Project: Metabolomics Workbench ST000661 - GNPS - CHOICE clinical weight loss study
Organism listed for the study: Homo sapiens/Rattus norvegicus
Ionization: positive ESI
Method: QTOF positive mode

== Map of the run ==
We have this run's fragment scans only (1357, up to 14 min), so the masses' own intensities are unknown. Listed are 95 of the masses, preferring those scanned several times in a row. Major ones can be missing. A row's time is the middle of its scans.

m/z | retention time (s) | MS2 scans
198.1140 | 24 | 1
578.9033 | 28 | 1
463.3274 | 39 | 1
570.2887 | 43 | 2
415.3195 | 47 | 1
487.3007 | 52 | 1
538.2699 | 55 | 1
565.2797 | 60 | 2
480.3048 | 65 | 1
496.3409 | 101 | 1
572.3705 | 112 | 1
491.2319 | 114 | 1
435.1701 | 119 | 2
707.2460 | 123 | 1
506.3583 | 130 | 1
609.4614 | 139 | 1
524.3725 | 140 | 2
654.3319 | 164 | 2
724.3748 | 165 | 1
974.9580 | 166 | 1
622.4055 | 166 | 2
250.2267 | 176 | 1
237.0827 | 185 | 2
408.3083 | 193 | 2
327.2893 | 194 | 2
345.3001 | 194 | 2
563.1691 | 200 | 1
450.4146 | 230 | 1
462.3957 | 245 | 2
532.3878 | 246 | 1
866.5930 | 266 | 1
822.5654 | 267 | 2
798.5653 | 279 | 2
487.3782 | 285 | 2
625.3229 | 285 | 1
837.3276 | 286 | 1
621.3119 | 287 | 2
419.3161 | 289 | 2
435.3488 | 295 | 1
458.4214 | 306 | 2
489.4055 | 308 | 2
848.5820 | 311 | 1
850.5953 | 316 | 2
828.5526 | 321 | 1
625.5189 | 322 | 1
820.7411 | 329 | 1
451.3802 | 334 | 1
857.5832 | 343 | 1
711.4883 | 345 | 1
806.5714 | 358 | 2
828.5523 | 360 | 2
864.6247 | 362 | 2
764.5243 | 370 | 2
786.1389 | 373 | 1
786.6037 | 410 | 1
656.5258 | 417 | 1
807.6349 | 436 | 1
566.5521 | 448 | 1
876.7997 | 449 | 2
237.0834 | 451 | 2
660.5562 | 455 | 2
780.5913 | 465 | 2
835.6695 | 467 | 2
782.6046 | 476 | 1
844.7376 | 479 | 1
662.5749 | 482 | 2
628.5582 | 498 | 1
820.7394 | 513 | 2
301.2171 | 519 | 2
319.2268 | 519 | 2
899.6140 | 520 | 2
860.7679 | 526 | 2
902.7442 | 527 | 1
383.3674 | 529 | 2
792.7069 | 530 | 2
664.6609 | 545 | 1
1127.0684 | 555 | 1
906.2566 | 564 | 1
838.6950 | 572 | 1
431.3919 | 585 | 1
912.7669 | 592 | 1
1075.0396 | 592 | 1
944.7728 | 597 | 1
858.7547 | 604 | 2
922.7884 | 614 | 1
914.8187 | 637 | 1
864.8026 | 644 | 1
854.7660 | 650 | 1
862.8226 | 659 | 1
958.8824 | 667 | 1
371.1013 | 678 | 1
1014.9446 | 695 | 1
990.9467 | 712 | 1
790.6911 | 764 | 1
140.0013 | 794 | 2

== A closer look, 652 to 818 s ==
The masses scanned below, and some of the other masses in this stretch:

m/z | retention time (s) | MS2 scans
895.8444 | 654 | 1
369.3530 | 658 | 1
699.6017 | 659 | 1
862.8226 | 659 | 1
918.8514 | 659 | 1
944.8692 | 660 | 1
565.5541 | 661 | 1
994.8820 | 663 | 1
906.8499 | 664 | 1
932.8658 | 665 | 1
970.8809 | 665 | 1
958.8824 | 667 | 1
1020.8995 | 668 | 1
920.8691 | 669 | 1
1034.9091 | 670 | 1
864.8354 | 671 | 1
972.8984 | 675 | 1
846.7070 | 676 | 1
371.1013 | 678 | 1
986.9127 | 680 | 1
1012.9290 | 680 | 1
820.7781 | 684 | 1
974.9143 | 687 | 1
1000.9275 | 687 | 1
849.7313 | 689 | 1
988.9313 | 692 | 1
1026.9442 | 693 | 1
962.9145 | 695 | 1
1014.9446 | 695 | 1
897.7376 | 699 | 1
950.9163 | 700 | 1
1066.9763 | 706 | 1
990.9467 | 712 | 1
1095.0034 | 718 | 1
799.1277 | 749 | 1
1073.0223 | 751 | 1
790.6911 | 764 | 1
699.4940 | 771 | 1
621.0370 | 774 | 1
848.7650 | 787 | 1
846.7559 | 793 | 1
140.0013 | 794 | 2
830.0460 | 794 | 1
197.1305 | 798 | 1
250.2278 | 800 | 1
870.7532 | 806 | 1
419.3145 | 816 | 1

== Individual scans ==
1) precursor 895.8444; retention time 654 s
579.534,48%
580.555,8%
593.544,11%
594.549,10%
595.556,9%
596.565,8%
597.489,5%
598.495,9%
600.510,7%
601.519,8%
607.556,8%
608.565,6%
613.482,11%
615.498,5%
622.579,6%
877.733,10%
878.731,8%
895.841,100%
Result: Composition C55H111N2O6+; not identified further. This ion alone may not settle the call. (p = 0.95).
Peaks:
579.534 = C37H71O4+
594.549 = C37H72NO4+
596.565 = C37H74NO4+
601.519 = C34H69N2O6+
608.565 = C38H74NO4+
622.579 = C39H76NO4+
895.841 = precursor

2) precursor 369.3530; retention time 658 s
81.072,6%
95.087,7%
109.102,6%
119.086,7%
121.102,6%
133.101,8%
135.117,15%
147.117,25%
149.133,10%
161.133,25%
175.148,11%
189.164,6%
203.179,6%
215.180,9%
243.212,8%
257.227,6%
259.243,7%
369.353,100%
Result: Composition C27H45+; not identified further. (p = 1.00). Class: Steroids and steroid derivatives.
Peaks:
109.102 = C8H13+
119.086 = C9H11+
121.102 = C9H13+
133.101 = C10H13+
135.117 = C10H15+
147.117 = C11H15+
149.133 = C11H17+
161.133 = C12H17+
175.148 = C13H19+
189.164 = C14H21+
203.179 = C15H23+
215.180 = C16H23+
243.212 = C18H27+
257.227 = C19H29+
259.243 = C19H31+
369.353 = precursor

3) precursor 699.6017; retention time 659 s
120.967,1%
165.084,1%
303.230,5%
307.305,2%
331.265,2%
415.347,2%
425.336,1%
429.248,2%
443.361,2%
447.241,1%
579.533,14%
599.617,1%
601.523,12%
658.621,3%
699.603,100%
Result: Reads as inorganic or metal-containing ion. A better scan would help confirm this. (p = 0.77)

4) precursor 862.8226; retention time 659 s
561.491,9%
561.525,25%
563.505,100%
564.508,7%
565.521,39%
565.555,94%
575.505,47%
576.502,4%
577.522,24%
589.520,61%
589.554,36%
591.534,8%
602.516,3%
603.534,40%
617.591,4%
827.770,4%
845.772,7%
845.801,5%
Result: Ion formula probably C55H108NO5+.
Peaks:
561.525 = C37H69O3+
563.505 = C36H67O4+
565.521 = C36H69O4+
565.555 = C37H73O3+
577.522 = C37H69O4+
589.554 = C39H73O3+
591.534 = C38H71O4+
845.801 = C55H105O5+ (NH3 lost)

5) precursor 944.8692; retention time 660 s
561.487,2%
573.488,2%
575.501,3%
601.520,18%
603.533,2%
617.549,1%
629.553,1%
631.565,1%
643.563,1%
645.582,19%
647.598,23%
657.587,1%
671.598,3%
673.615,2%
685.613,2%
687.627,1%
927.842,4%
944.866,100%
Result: triacylglycerol; TG 57:3; C60H110O6; [M+NH4]+. Sum composition; the individual chains are not resolved.
Peaks:
561.487 = C36H65O4+
573.488 = C37H65O4+
575.501 = C37H67O4+
601.520 = C39H69O4+
603.533 = C39H71O4+
617.549 = C40H73O4+
629.553 = C41H73O4+
631.565 = C41H75O4+
645.582 = C42H77O4+
647.598 = C42H79O4+
657.587 = C43H77O4+
671.598 = C44H79O4+
673.615 = C44H81O4+
685.613 = C45H81O4+
687.627 = C45H83O4+
927.842 = C60H111O6+ (NH3 lost)
944.866 = precursor

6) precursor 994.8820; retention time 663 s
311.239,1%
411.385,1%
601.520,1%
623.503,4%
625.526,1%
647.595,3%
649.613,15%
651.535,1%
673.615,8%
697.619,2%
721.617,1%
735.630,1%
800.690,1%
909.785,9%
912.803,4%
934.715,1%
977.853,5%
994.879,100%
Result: Ion formula probably C64H116NO6+. (p = 0.78).
Peaks:
311.239 = C22H31O+
411.385 = C26H51O3+
601.520 = C39H69O4+
623.503 = C41H67O4+
647.595 = C42H79O4+
649.613 = C42H81O4+
651.535 = C43H71O4+
673.615 = C44H81O4+
697.619 = C46H81O4+
721.617 = C48H81O4+
735.630 = C49H83O4+
909.785 = C58H103NO6+•
912.803 = C58H106NO6+ (C6H10 lost)
977.853 = C64H113O6+ (NH3 lost)
994.879 = precursor

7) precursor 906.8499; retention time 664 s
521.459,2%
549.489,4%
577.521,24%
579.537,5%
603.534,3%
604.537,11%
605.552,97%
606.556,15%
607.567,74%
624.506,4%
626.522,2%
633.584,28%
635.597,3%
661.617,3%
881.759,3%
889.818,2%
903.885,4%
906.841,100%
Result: Lipid: TG 54:1 (C57H108O6, [M+NH4]+). Sum composition; the individual chains are not resolved.
Peaks:
549.489 = C35H65O4+
577.521 = C37H69O4+
579.537 = C37H71O4+
605.552 = C39H73O4+
607.567 = C39H75O4+
633.584 = C41H77O4+
906.841 = precursor

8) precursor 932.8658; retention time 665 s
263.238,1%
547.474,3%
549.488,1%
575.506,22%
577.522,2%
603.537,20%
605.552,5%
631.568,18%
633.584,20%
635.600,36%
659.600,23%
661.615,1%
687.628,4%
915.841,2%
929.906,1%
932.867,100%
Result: triacylglycerol; TG 56:2; C59H110O6; [M+NH4]+.
Peaks:
547.474 = C35H63O4+
575.506 = C37H67O4+
577.522 = C37H69O4+
603.537 = C39H71O4+
605.552 = C39H73O4+
631.568 = C41H75O4+
633.584 = C41H77O4+
635.600 = C41H79O4+
659.600 = C43H79O4+
687.628 = C45H83O4+
915.841 = C59H111O6+ (NH3 lost)
932.867 = precursor

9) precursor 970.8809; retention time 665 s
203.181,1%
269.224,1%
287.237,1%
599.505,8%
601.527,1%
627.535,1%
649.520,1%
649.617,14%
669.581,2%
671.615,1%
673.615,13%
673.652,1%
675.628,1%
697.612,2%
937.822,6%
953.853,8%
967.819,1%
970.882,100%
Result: Lipid: TG 59:4 (C62H112O6, [M+NH4]+). Only the total of carbons and double bonds is known.
Peaks:
203.181 = C15H23+
287.237 = C20H31O+
599.505 = C39H67O4+
627.535 = C41H71O4+
649.617 = C42H81O4+
669.581 = C44H77O4+
673.615 = C44H81O4+
673.652 = C45H85O3+
675.628 = C44H83O4+
697.612 = C46H81O4+
953.853 = C62H113O6+ (NH3 lost)
970.882 = precursor

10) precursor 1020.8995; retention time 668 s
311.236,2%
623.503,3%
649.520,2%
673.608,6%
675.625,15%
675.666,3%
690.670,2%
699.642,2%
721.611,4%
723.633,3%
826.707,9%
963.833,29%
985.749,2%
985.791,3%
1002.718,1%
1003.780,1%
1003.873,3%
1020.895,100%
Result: Ion formula probably C66H118NO6+. (p = 0.76). Class: Glycerolipids.
Peaks:
311.236 = C22H31O+
623.503 = C41H67O4+
649.520 = C43H69O4+
675.666 = C45H87O3+
721.611 = C48H81O4+
723.633 = C48H83O4+
826.707 = C53H94O6+•
963.833 = C62H109NO6+•
1003.873 = C66H115O6+ (NH3 lost)
1020.895 = precursor

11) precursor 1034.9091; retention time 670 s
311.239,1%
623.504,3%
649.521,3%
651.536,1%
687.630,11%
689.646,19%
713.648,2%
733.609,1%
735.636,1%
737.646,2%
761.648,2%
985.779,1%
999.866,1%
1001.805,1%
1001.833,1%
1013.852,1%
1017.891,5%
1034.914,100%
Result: Ion formula probably C67H120NO6+.
Peaks:
311.239 = C22H31O+
623.504 = C41H67O4+
649.521 = C43H69O4+
651.536 = C43H71O4+
687.630 = C45H83O4+
689.646 = C45H85O4+
713.648 = C47H85O4+
735.636 = C49H83O4+
737.646 = C49H85O4+
761.648 = C51H85O4+
1017.891 = C67H117O6+ (NH3 lost)
1034.914 = precursor

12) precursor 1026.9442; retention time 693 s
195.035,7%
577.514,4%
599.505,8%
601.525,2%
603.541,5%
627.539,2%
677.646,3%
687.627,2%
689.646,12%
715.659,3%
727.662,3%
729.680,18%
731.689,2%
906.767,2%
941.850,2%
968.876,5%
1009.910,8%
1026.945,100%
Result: Likely formula C66H120O6 ([M+NH4]+, ion C66H124NO6+). (p = 0.97).
Peaks:
599.505 = C39H67O4+
601.525 = C39H69O4+
603.541 = C39H71O4+
627.539 = C41H71O4+
677.646 = C44H85O4+
687.627 = C45H83O4+
689.646 = C45H85O4+
715.659 = C47H87O4+
727.662 = C48H87O4+
729.680 = C48H89O4+
731.689 = C48H91O4+
941.850 = C61H113O6+ (C5H11N lost)
968.876 = C63H116O6+•
1026.945 = precursor

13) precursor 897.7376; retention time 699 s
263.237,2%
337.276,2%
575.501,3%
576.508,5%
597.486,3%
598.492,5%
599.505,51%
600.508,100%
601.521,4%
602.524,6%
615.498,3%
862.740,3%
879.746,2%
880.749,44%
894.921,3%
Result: Ion formula probably C55H102KO6+. This ion alone may not settle the call.

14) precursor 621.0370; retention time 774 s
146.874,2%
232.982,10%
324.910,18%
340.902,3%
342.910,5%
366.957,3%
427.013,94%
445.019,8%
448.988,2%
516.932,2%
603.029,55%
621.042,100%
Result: Formula only (level 4): ion C16H19FN4O19P+; adduct uncertain.
Peaks:
603.029 = C16H17FN4O18P+ (H2O lost)
621.042 = precursor

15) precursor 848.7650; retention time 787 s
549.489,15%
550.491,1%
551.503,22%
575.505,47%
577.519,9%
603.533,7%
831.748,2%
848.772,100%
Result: Likely formula C53H98O6 ([M+NH4]+, ion C53H102NO6+). (p = 0.95). Class: Glycerolipids.
Peaks:
549.489 = C35H65O4+
551.503 = C35H67O4+
575.505 = C37H67O4+
577.519 = C37H69O4+
603.533 = C39H71O4+
831.748 = C53H99O6+ (NH3 lost)
848.772 = precursor

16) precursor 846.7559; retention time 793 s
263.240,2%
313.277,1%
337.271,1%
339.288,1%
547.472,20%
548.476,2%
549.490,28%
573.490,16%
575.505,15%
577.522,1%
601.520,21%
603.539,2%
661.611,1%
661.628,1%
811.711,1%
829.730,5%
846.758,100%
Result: [M+NH4]+ of TG 50:3, C53H96O6 (rule-based lipid annotation). Only the total of carbons and double bonds is known.
Peaks:
547.472 = C35H63O4+
549.490 = C35H65O4+
573.490 = C37H65O4+
575.505 = C37H67O4+
601.520 = C39H69O4+
603.539 = C39H71O4+
829.730 = C53H97O6+ (NH3 lost)
846.758 = precursor

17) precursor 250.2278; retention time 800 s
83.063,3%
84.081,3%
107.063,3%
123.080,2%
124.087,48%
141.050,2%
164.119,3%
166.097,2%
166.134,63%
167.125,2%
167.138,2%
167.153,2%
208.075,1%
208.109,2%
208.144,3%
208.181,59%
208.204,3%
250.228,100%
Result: Likely formula C15H27N3 ([M+H]+, ion C15H28N3+). (p = 0.87).
Peaks:
84.081 = C5H10N+
124.087 = C6H10N3+
164.119 = C9H14N3+ (C6H14 lost)
166.134 = C9H16N3+ (C6H12 lost)
208.181 = C12H22N3+ (C3H6 lost)
250.228 = precursor

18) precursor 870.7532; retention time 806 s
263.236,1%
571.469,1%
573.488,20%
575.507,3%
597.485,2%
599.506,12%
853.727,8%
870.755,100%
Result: Level 3: TG 52:5 | C55H96O6 | [M+NH4]+. Sum composition; the individual chains are not resolved.
Peaks:
573.488 = C37H65O4+
575.507 = C37H67O4+
599.506 = C39H67O4+
853.727 = C55H97O6+ (NH3 lost)
870.755 = precursor

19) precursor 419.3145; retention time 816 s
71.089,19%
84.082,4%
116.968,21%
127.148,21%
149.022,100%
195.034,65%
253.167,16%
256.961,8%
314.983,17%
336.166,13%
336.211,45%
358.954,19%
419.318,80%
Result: Likely formula C26H42O4 ([M+H]+, ion C26H43O4+).

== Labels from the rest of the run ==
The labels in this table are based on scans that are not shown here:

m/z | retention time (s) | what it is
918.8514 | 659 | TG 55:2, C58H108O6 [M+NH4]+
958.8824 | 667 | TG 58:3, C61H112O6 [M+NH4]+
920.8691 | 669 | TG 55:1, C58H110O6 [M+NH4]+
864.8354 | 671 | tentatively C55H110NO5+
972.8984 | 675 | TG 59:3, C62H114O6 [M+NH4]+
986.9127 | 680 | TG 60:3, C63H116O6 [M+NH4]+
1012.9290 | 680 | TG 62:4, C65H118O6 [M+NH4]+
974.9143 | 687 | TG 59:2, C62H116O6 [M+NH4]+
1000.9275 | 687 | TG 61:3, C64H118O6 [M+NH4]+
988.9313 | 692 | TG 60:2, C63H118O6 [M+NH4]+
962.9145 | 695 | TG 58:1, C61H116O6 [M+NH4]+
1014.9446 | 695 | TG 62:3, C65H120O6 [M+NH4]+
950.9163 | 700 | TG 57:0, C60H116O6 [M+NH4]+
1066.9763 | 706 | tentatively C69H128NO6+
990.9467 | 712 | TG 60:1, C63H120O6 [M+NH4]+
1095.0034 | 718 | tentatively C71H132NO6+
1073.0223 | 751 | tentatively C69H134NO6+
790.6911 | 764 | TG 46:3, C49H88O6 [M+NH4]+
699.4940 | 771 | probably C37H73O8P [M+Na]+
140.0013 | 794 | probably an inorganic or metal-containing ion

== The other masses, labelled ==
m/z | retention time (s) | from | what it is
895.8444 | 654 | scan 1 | probably C55H111N2O6+
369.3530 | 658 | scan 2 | C27H45+
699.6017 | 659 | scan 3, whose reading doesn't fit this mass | unknown
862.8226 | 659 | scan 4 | tentatively C55H108NO5+
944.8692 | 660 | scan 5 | TG 57:3, C60H110O6 [M+NH4]+
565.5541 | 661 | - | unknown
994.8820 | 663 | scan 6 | tentatively C64H116NO6+
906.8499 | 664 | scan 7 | TG 54:1, C57H108O6 [M+NH4]+
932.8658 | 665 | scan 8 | TG 56:2, C59H110O6 [M+NH4]+
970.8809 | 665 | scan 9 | TG 59:4, C62H112O6 [M+NH4]+
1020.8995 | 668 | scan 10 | tentatively C66H118NO6+
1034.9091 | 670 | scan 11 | tentatively C67H120NO6+
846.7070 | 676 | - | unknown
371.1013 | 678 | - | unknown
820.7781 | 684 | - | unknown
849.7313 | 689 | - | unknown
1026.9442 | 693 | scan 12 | probably C66H120O6 [M+NH4]+
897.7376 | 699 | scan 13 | tentatively C55H102KO6+
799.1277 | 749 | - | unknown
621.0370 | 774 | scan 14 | C16H19FN4O19P+
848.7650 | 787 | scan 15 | probably C53H98O6 [M+NH4]+
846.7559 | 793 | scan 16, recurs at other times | TG 50:3, C53H96O6 [M+NH4]+ (perhaps background, or a peak's tail)
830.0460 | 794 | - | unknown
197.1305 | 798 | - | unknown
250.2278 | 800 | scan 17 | probably C15H27N3 [M+H]+
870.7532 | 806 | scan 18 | TG 52:5, C55H96O6 [M+NH4]+
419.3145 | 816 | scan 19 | probably C26H42O4 [M+H]+